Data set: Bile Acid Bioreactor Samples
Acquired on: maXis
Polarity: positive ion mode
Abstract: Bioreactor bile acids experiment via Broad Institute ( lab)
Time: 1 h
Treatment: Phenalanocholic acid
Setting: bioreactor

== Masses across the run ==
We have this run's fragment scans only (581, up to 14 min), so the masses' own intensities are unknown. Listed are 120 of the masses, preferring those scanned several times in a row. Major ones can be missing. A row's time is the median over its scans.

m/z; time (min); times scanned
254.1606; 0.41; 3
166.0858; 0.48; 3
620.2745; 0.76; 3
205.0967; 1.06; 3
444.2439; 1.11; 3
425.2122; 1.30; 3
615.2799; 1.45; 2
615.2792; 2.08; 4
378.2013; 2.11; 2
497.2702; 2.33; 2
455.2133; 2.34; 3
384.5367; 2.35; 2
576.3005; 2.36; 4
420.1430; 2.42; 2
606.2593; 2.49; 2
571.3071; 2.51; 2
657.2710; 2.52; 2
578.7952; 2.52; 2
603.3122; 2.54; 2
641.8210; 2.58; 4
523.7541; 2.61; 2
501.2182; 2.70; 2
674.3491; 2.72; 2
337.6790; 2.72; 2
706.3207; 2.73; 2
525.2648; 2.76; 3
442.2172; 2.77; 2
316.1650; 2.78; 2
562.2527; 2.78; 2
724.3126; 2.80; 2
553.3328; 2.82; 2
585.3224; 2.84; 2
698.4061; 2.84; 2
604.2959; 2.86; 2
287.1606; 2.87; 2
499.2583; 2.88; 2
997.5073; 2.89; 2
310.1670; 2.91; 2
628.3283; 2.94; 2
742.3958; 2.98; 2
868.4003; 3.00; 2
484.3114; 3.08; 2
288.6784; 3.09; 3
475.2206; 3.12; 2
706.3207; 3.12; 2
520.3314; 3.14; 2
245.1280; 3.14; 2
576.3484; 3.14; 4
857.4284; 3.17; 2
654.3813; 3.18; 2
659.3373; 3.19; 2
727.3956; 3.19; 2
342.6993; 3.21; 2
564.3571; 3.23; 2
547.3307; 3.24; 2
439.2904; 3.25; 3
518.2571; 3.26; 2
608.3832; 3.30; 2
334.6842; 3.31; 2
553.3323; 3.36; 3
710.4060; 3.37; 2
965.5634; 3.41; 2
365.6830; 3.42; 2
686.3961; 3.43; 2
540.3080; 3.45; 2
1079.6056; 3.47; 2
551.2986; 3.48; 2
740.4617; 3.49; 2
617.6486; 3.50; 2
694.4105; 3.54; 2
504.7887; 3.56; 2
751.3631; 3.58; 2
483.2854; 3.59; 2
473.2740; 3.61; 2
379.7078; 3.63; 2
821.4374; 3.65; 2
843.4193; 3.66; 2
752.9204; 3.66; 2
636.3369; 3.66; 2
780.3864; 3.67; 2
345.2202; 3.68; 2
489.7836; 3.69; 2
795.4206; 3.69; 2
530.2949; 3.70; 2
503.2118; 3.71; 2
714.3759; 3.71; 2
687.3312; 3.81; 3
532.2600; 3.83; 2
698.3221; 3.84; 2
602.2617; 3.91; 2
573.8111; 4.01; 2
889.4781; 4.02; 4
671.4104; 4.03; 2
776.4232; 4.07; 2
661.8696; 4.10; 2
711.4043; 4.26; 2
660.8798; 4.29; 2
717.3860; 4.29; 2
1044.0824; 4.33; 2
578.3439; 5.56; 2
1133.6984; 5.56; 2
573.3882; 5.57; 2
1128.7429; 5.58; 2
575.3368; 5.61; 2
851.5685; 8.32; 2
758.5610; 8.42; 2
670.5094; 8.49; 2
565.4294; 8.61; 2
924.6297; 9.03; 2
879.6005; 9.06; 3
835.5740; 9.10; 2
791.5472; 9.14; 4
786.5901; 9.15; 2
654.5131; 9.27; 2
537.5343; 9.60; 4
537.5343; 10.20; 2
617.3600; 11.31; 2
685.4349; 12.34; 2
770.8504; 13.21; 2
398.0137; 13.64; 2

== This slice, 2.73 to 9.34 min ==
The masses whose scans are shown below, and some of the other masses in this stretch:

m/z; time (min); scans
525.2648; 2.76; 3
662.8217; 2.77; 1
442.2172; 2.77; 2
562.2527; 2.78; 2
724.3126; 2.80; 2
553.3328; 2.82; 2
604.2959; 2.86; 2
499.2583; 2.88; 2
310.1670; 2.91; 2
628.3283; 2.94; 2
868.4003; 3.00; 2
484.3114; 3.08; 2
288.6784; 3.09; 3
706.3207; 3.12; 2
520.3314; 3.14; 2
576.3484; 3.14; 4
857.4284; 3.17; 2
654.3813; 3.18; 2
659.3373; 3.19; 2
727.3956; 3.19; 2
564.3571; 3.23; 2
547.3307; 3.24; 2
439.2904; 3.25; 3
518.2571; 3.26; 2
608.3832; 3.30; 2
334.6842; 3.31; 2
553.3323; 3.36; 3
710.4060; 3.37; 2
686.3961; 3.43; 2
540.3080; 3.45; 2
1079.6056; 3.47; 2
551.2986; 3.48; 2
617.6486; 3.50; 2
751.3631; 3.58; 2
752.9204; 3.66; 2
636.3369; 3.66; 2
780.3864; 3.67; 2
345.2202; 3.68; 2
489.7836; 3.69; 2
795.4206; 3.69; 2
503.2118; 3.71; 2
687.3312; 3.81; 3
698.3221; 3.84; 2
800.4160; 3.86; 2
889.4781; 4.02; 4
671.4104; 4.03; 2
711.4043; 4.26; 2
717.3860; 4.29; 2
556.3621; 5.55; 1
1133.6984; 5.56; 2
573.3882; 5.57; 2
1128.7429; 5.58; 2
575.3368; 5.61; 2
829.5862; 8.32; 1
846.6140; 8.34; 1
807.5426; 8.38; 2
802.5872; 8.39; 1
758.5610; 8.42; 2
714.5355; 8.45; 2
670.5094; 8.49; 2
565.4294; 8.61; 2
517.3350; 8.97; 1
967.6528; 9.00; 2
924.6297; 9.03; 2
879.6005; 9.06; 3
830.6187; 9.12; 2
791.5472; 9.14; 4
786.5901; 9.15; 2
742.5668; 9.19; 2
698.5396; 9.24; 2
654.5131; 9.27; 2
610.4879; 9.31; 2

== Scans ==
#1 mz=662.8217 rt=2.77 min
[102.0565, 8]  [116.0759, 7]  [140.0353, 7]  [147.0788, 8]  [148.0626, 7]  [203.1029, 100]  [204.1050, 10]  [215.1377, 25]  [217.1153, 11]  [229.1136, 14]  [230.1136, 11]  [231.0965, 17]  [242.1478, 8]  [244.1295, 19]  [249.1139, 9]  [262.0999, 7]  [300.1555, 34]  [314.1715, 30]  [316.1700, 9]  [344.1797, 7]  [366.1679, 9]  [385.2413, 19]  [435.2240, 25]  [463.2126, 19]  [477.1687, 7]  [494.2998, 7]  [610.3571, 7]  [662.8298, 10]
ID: Low-mass fragments fit 102.0565 C4H8NO2+. No formula scored well. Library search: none.

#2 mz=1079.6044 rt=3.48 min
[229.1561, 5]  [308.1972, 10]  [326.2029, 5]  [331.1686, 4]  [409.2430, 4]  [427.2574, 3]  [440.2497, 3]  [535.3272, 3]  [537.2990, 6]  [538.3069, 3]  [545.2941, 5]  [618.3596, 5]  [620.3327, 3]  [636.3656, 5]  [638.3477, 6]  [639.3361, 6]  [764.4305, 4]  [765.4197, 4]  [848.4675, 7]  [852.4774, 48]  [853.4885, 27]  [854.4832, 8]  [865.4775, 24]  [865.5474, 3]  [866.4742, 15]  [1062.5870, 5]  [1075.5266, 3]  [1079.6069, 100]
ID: [M+H]+ of C49H82N12O15; a weak lead is CCC(C)C(NC(=O)C(N)CC(N)=O)C(=O)N1CCCC1C(=O)N1CCCC1C(=O)NC(CC(C)C)C(=O)NC(C(=O)NC(CCC(N)=O)C(=O)NC(C(=O)N1CCCC1C(=O)NC(C(=O)O)C(C)C)C(C)O)C(C)O or something close to it.
Assigned peaks: 1062.5870: C49H80N11O15+; 1079.6069: C49H83N12O15+ precursor

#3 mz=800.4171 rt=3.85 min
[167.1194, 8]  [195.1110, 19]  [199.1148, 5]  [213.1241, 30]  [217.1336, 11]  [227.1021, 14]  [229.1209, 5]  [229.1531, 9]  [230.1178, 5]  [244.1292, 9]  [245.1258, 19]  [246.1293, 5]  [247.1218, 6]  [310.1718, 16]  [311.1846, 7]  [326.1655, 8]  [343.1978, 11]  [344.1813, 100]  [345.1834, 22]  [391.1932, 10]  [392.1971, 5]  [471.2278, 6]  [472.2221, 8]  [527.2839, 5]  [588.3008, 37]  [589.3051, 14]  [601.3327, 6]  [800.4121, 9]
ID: Likely formula C39H57N7O11 ([M+H]+, ion C39H58N7O11+).
Assigned peaks: 167.1194: C9H15N2O+; 213.1241: C10H17N2O3+; 217.1336: C13H17N2O+; 229.1531: C11H21N2O3+; 230.1178: C14H16NO2+; 310.1718: C10H24N5O6+; 800.4121: C39H58N7O11+ precursor

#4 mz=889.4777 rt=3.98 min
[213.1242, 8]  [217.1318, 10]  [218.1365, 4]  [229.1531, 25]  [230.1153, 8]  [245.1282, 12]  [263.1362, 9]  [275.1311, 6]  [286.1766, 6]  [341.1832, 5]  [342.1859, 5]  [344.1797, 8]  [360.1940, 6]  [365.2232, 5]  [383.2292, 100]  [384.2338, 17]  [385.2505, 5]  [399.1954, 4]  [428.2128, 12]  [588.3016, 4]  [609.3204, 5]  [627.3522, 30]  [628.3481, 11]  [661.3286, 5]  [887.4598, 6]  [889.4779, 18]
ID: [M+H]+ of C46H64N8O10; a weak lead is CCC(C)C(NC(=O)C1CCCN1C(=O)CNC(=O)C1CCCN1C(=O)C(Cc1ccccc1)NC(=O)C1CCCN1C(=O)C(Cc1ccc(O)cc1)NC(=O)C(N)C(C)C)C(=O)O or something close to it.
Candidates for C46H64N8O10 [M+H]+, with the chance of each: CCC(C)C(NC(=O)C1CCCN1C(=O)CNC(=O)C1CCCN1C(=O)C(Cc1ccccc1)NC(=O)C1CCCN1C(=O)C(Cc1ccc(O)cc1)NC(=O)C(N)C(C)C)C(=O)O: 38%; something else: 62%
Assigned peaks: 213.1242: C10H17N2O3+; 889.4779: C46H65N8O10+ precursor

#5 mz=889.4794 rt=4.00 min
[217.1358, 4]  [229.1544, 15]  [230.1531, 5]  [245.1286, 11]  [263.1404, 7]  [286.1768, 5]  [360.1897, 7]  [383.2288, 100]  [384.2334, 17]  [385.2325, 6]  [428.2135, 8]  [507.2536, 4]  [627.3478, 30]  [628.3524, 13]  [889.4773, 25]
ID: [M+H]+ of C46H64N8O10; a weak lead is CCC(C)C(NC(=O)C1CCCN1C(=O)CNC(=O)C1CCCN1C(=O)C(Cc1ccccc1)NC(=O)C1CCCN1C(=O)C(Cc1ccc(O)cc1)NC(=O)C(N)C(C)C)C(=O)O or something close to it.
Candidates for C46H64N8O10 [M+H]+, with the chance of each: CCC(C)C(NC(=O)C1CCCN1C(=O)CNC(=O)C1CCCN1C(=O)C(Cc1ccccc1)NC(=O)C1CCCN1C(=O)C(Cc1ccc(O)cc1)NC(=O)C(N)C(C)C)C(=O)O: 38%; something else: 62%
Assigned peaks: 217.1358: C13H17N2O+; 230.1531: C15H20NO+; 889.4773: C46H65N8O10+ precursor

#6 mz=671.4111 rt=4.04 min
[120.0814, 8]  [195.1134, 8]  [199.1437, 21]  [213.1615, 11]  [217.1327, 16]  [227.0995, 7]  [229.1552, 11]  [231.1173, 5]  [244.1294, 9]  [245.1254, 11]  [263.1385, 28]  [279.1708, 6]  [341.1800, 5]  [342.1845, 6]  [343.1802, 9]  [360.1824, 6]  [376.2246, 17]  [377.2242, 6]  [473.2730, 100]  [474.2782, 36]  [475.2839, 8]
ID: [M+H]+ of C35H54N6O7; a weak lead is CC(C)CC(NC(=O)C(Cc1ccccc1)NC(=O)C1CCCN1C(=O)C1CCCN1C(=O)C(NC(=O)C(N)C(C)C)C(C)C)C(=O)O or something close to it.
Assigned peaks: 120.0814: C8H10N+; 195.1134: C10H15N2O2+; 199.1437: C10H19N2O2+; 217.1327: C13H17N2O+; 227.0995: C5H15N4O6+; 229.1552: C11H21N2O3+; 244.1294: C10H18N3O4+; 263.1385: C14H19N2O3+; 279.1708: C15H23N2O3+

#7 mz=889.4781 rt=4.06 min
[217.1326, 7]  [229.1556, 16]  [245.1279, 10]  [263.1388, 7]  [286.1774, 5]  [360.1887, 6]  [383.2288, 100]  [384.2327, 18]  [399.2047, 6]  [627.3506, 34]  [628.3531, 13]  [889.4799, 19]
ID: [M+H]+ of C46H64N8O10; a weak lead is CCC(C)C(NC(=O)C1CCCN1C(=O)CNC(=O)C1CCCN1C(=O)C(Cc1ccccc1)NC(=O)C1CCCN1C(=O)C(Cc1ccc(O)cc1)NC(=O)C(N)C(C)C)C(=O)O or something close to it.
Candidates for C46H64N8O10 [M+H]+, with the chance of each: CCC(C)C(NC(=O)C1CCCN1C(=O)CNC(=O)C1CCCN1C(=O)C(Cc1ccccc1)NC(=O)C1CCCN1C(=O)C(Cc1ccc(O)cc1)NC(=O)C(N)C(C)C)C(=O)O: 38%; something else: 62%
Assigned peaks: 217.1326: C13H17N2O+; 229.1556: C11H21N2O3+; 889.4799: C46H65N8O10+ precursor

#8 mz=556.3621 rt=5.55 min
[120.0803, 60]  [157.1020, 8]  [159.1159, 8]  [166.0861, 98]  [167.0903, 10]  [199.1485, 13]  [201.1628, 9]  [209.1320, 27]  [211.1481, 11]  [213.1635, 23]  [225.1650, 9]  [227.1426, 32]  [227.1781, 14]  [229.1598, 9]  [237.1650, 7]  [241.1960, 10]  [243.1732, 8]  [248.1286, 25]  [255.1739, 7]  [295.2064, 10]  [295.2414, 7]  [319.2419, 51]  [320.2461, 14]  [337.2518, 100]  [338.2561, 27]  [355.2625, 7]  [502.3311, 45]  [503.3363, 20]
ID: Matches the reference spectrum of Phe-CA. Formula C33H49NO6, ion [M+H]+, structure C(=O)(O)C(Cc1ccccc1)NC(=O)CCC(C)C1CCC2C3C(O)CC4CC(O)CCC4(C)C3CC(O)C12C.
Assigned peaks: 120.0803: C8H10N+ phenylalanine immonium; 157.1020: C12H13+; 159.1159: C12H15+; 166.0861: C9H12NO2+ (*NC(Cc1ccccc1)C(=O)O); 199.1485: C15H19+; 201.1628: C15H21+; 209.1320: C16H17+; 211.1481: C16H19+; 213.1635: C16H21+; 225.1650: C17H21+; 227.1426: C16H19O+; 227.1781: C17H23+; 229.1598: C16H21O+; 237.1650: C18H21+; 241.1960: C18H25+; 243.1732: C17H23O+; 248.1286: C14H18NO3+ (*C(C)CCC(=O)NC(Cc1ccccc1)C(=O)O); 255.1739: C18H23O+; 295.2064: C21H27O+; 295.2414: C22H31+; 319.2419: C24H31+; 337.2518: C24H33O+; 355.2625: C24H35O2+; 502.3311: C33H44NO3+

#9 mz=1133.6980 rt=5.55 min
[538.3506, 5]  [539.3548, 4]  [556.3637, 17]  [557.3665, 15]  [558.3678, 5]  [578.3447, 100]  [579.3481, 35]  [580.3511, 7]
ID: Elutes with scan 8, and the two masses fit one molecule, C33H49NO6, as [M+H]+ there and [2M+Na]+ here. The ion is then C66H98N2NaO12+.

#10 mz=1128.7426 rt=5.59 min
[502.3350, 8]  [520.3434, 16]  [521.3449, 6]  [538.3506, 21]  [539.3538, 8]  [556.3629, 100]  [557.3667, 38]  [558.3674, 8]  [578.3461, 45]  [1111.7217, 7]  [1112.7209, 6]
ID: Comes out with scan 8, and the two masses fit one molecule, C33H49NO6, as [M+H]+ there and [2M+NH4]+ here. So this ion is probably C66H102N3O12+.

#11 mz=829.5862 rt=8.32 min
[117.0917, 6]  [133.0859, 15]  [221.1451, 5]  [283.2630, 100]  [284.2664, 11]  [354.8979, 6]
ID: [M+H]+ of C42H84O15; a weak lead is CCCCCCCCCCCCCCCC(=O)OCCOCCOCCOCCOCCOCCOCCOCCOCCOCCOCCOCCOCCO or something close to it.
Assigned peaks: 117.0917: C6H13O2+; 133.0859: C6H13O3+; 283.2630: C18H35O2+

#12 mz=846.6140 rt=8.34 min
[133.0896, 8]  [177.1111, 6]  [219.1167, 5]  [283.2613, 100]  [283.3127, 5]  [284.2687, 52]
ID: Elutes with scan 11, and together they fit one molecule, C42H84O15, as [M+H]+ there and [M+NH4]+ here. [M+NH4]+ of C42H84O15; probably CCCCCCCCCCCCCCCC(=O)OCCOCCOCCOCCOCCOCCOCCOCCOCCOCCOCCOCCOCCO or a near isomer.
Assigned peaks: 177.1111: C8H17O4+; 219.1167: C17H15+; 283.2613: C18H35O2+

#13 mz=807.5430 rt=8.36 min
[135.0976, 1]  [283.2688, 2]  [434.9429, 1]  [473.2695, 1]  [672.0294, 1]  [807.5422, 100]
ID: The ion is C40H80NaO14+. This ion alone may not settle the call.

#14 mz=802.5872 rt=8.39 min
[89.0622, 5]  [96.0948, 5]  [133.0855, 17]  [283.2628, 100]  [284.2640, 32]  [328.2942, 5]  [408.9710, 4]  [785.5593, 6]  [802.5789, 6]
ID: [M+NH4]+ of C40H80O14; probably CCCCCCCCCCCCCCCC(=O)OCCOCCOCCOCCOCCOCCOCCOCCOCCOCCOCCOCCO or a near isomer. Likely class: Fatty Acyls.
Assigned peaks: 133.0855: C6H13O3+; 283.2628: C18H35O2+; 785.5593: C40H81O14+; 802.5789: C40H84NO14+ precursor

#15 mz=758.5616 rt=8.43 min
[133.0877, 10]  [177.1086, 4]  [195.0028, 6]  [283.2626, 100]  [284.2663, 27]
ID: [M+NH4]+ of C38H76O13; probably CCCCCCCCCCCCCCCC(=O)OCCOCCOCCOCCOCCOCCOCCOCCOCCOCCOCCO or a near isomer.
Assigned peaks: 283.2626: C18H35O2+

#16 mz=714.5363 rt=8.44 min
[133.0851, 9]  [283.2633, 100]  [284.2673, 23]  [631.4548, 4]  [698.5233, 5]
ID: [M+NH4]+ of C36H72O12; probably CCCCCCCCCCCCCCCC(=O)OCCOCCOCCOCCOCCOCCOCCOCCOCCOCCO or a near isomer.
Assigned peaks: 133.0851: C6H13O3+; 283.2633: C18H35O2+

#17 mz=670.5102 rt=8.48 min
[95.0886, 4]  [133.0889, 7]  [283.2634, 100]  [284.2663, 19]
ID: [M+NH4]+ of C34H68O11; probably CCCCCCCCCCCCCCCC(=O)OCCOCCOCCOCCOCCOCCOCCOCCOCCO or a near isomer. Likely class: Fatty Acyls.
Assigned peaks: 283.2634: C18H35O2+

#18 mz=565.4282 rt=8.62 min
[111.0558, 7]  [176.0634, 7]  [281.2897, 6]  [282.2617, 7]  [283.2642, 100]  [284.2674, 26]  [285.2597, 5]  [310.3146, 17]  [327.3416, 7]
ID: [M+H]+ of C30H60O9; probably CCCCCCCCCCCCCCCC(=O)OCCOCCOCCOCCOCCOCCOCCO or a near isomer.
Assigned peaks: 283.2642: C18H35O2+; 285.2597: C21H33+

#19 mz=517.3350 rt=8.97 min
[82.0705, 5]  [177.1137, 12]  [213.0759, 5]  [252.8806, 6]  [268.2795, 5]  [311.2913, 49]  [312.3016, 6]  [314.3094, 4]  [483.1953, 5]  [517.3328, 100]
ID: Candidate ion formulas, none certain: C27H49O9+ 0.11. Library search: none.

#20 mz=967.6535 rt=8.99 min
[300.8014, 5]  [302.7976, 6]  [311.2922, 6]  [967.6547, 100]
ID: Ion formula probably C48H96NaO17+. This ion alone may not settle the call.

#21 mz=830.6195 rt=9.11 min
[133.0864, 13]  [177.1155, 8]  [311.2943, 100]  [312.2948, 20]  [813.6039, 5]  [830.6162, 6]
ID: [M+NH4]+ of C42H84O14; probably CCCCCCCCCCCCCCCCCC(=O)OCCOCCOCCOCCOCCOCCOCCOCCOCCOCCOCCOCCO or a near isomer.
Assigned peaks: 133.0864: C6H13O3+; 311.2943: C20H39O2+; 830.6162: C42H88NO14+ precursor

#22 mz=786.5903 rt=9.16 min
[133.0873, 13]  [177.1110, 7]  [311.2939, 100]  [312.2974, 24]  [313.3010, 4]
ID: [M+NH4]+ of C40H80O13; a weak lead is CCCCCCCCCCCCCCCCCC(=O)OCCOCCOCCOCCOCCOCCOCCOCCOCCOCCOCCO or something close to it.
Assigned peaks: 133.0873: C6H13O3+; 177.1110: C8H17O4+; 311.2939: C20H39O2+

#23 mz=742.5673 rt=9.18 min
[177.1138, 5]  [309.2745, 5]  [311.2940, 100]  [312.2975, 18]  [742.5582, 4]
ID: [M+NH4]+ of C38H76O12; a weak lead is CCCCCCCCCCCCCCCCCC(=O)OCCOCCOCCOCCOCCOCCOCCOCCOCCOCCO or something close to it.
Assigned peaks: 177.1138: C8H17O4+; 311.2940: C20H39O2+; 742.5582: C38H80NO12+ precursor

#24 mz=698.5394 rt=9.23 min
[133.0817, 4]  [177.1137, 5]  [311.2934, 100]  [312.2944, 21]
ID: [M+NH4]+ of C36H72O11; a weak lead is CCCCCCCCCCCCCCCCCC(=O)OCCOCCOCCOCCOCCOCCOCCOCCOCCO or something close to it. This scan alone may not settle the call.
Assigned peaks: 177.1137: C8H17O4+; 311.2934: C20H39O2+

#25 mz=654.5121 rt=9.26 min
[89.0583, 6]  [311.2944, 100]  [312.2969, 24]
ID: [M+NH4]+ of C34H68O10; probably CCCCCCCCCCCCCCCCCC(=O)OCCOCCOCCOCCOCCOCCOCCOCCO or a near isomer.
Assigned peaks: 311.2944: C20H39O2+

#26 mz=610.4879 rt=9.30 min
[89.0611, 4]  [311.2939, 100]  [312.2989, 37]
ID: [M+NH4]+ of C32H64O9; a weak lead is CCCCCCCCCCCCCCCCCC(=O)OCCOCCOCCOCCOCCOCCOCCO or something close to it.
Assigned peaks: 311.2939: C20H39O2+

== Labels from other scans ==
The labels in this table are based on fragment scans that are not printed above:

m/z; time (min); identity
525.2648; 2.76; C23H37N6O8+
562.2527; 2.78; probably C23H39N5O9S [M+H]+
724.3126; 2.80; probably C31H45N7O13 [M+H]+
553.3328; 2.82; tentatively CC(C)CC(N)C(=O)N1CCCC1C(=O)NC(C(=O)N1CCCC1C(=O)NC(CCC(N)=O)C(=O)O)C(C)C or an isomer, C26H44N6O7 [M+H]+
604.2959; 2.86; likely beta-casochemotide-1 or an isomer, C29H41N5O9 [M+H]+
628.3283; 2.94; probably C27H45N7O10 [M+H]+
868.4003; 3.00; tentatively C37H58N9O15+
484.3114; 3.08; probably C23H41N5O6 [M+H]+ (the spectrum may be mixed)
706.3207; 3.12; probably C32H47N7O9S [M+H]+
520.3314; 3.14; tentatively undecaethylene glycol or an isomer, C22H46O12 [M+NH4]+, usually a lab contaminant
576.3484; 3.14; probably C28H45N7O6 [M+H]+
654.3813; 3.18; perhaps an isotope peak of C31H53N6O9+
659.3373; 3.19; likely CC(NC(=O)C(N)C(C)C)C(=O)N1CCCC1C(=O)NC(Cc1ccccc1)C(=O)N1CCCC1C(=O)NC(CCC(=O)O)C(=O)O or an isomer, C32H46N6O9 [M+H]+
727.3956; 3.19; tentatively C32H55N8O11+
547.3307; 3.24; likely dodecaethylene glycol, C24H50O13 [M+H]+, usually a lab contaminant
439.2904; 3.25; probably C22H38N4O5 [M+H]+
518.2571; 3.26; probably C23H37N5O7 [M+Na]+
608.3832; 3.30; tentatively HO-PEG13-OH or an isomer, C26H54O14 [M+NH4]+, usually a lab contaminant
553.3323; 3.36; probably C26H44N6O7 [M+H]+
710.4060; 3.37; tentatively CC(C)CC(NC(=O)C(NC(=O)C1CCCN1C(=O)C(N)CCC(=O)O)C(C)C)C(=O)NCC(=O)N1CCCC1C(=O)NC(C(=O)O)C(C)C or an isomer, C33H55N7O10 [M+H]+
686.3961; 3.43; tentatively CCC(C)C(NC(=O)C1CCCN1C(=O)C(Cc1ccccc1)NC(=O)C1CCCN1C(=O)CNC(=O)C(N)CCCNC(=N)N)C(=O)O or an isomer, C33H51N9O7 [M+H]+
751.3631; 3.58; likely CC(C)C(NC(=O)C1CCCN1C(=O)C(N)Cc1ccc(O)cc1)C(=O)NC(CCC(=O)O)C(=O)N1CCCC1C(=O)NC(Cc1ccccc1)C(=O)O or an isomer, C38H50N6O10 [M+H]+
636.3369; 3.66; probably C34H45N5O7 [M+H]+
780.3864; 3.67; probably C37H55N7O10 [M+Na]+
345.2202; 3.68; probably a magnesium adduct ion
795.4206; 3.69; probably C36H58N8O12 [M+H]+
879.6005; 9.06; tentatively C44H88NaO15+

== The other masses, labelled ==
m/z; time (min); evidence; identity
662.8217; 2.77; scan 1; unlabelled
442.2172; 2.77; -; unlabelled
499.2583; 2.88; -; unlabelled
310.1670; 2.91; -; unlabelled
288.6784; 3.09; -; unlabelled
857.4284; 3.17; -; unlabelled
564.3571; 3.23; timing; probably [M+NH4]+ of the molecule that gives 547.3307 (likely dodecaethylene glycol), usually a lab contaminant
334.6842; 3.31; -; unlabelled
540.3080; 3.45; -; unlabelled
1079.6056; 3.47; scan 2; tentatively CCC(C)C(NC(=O)C(N)CC(N)=O)C(=O)N1CCCC1C(=O)N1CCCC1C(=O)NC(CC(C)C)C(=O)NC(C(=O)NC(CCC(N)=O)C(=O)NC(C(=O)N1CCCC1C(=O)NC(C(=O)O)C(C)C)C(C)O)C(C)O or an isomer, C49H82N12O15 [M+H]+
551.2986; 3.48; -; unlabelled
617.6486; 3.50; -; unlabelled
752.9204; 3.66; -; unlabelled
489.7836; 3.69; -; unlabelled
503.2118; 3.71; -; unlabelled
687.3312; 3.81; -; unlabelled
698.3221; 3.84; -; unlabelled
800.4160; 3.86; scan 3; probably C39H57N7O11 [M+H]+
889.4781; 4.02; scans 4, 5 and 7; tentatively CCC(C)C(NC(=O)C1CCCN1C(=O)CNC(=O)C1CCCN1C(=O)C(Cc1ccccc1)NC(=O)C1CCCN1C(=O)C(Cc1ccc(O)cc1)NC(=O)C(N)C(C)C)C(=O)O or an isomer, C46H64N8O10 [M+H]+
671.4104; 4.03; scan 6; tentatively CC(C)CC(NC(=O)C(Cc1ccccc1)NC(=O)C1CCCN1C(=O)C1CCCN1C(=O)C(NC(=O)C(N)C(C)C)C(C)C)C(=O)O or an isomer, C35H54N6O7 [M+H]+
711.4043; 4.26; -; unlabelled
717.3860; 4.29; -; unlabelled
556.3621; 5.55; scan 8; putatively Phe-CA, C33H49NO6 [M+H]+
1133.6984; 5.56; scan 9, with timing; probably [2M+Na]+ of the molecule that gives 556.3621 (putatively Phe-CA)
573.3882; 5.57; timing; probably [M+NH4]+ of the molecule that gives 556.3621 (putatively Phe-CA)
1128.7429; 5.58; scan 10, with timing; probably [2M+NH4]+ of the molecule that gives 556.3621 (putatively Phe-CA)
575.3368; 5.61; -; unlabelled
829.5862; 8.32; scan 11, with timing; probably [M+H]+ of the molecule that gives 846.6140 (C42H84O15), usually a lab contaminant
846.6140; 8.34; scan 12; likely CCCCCCCCCCCCCCCC(=O)OCCOCCOCCOCCOCCOCCOCCOCCOCCOCCOCCOCCOCCO or an isomer, C42H84O15 [M+NH4]+, usually a lab contaminant
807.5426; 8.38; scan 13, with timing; probably [M+Na]+ of the molecule that gives 802.5872 (C40H80O14), usually a lab contaminant
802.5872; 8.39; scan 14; likely CCCCCCCCCCCCCCCC(=O)OCCOCCOCCOCCOCCOCCOCCOCCOCCOCCOCCOCCO or an isomer, C40H80O14 [M+NH4]+, usually a lab contaminant
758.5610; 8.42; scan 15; likely CCCCCCCCCCCCCCCC(=O)OCCOCCOCCOCCOCCOCCOCCOCCOCCOCCOCCO or an isomer, C38H76O13 [M+NH4]+, usually a lab contaminant
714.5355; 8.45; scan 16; likely CCCCCCCCCCCCCCCC(=O)OCCOCCOCCOCCOCCOCCOCCOCCOCCOCCO or an isomer, C36H72O12 [M+NH4]+, usually a lab contaminant
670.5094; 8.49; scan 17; likely CCCCCCCCCCCCCCCC(=O)OCCOCCOCCOCCOCCOCCOCCOCCOCCO or an isomer, C34H68O11 [M+NH4]+, usually a lab contaminant
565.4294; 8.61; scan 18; likely CCCCCCCCCCCCCCCC(=O)OCCOCCOCCOCCOCCOCCOCCO or an isomer, C30H60O9 [M+H]+, usually a lab contaminant
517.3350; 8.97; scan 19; unlabelled
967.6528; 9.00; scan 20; tentatively C48H96NaO17+
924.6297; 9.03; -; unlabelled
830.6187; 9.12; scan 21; likely CCCCCCCCCCCCCCCCCC(=O)OCCOCCOCCOCCOCCOCCOCCOCCOCCOCCOCCOCCO or an isomer, C42H84O14 [M+NH4]+, usually a lab contaminant
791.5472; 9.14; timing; probably [M+Na]+ of the molecule that gives 786.5901 (C40H80O13), usually a lab contaminant
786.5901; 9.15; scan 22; tentatively CCCCCCCCCCCCCCCCCC(=O)OCCOCCOCCOCCOCCOCCOCCOCCOCCOCCOCCO or an isomer, C40H80O13 [M+NH4]+, usually a lab contaminant
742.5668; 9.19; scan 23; tentatively CCCCCCCCCCCCCCCCCC(=O)OCCOCCOCCOCCOCCOCCOCCOCCOCCOCCO or an isomer, C38H76O12 [M+NH4]+, usually a lab contaminant
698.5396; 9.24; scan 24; tentatively CCCCCCCCCCCCCCCCCC(=O)OCCOCCOCCOCCOCCOCCOCCOCCOCCO or an isomer, C36H72O11 [M+NH4]+, usually a lab contaminant
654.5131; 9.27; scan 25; likely CCCCCCCCCCCCCCCCCC(=O)OCCOCCOCCOCCOCCOCCOCCOCCO or an isomer, C34H68O10 [M+NH4]+, usually a lab contaminant
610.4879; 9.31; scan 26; tentatively CCCCCCCCCCCCCCCCCC(=O)OCCOCCOCCOCCOCCOCCOCCO or an isomer, C32H64O9 [M+NH4]+, usually a lab contaminant

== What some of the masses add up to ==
- At 3.24 min, 2 masses probably come from one molecule, likely dodecaethylene glycol (C24H50O13), usually a lab contaminant: 547.3307 [M+H]+ and 564.3571 [M+NH4]+.
- At 5.55 min, 4 masses probably come from one molecule, putatively Phe-CA (C33H49NO6): 556.3621 [M+H]+, 573.3882 [M+NH4]+, 1133.6984 [2M+Na]+ and 1128.7429 [2M+NH4]+.
- At 8.34 min, 2 masses probably come from one molecule, likely CCCCCCCCCCCCCCCC(=O)OCCOCCOCCOCCOCCOCCOCCOCCOCCOCCOCCOCCOCCO or an isomer (C42H84O15), usually a lab contaminant: 846.6140 [M+NH4]+ and 829.5862 [M+H]+.
- At 8.39 min, 2 masses probably come from one molecule, likely CCCCCCCCCCCCCCCC(=O)OCCOCCOCCOCCOCCOCCOCCOCCOCCOCCOCCOCCO or an isomer (C40H80O14), usually a lab contaminant: 802.5872 [M+NH4]+ and 807.5426 [M+Na]+.
- At 9.15 min, 2 masses probably come from one molecule, tentatively CCCCCCCCCCCCCCCCCC(=O)OCCOCCOCCOCCOCCOCCOCCOCCOCCOCCOCCO or an isomer (C40H80O13), usually a lab contaminant: 786.5901 [M+NH4]+ and 791.5472 [M+Na]+.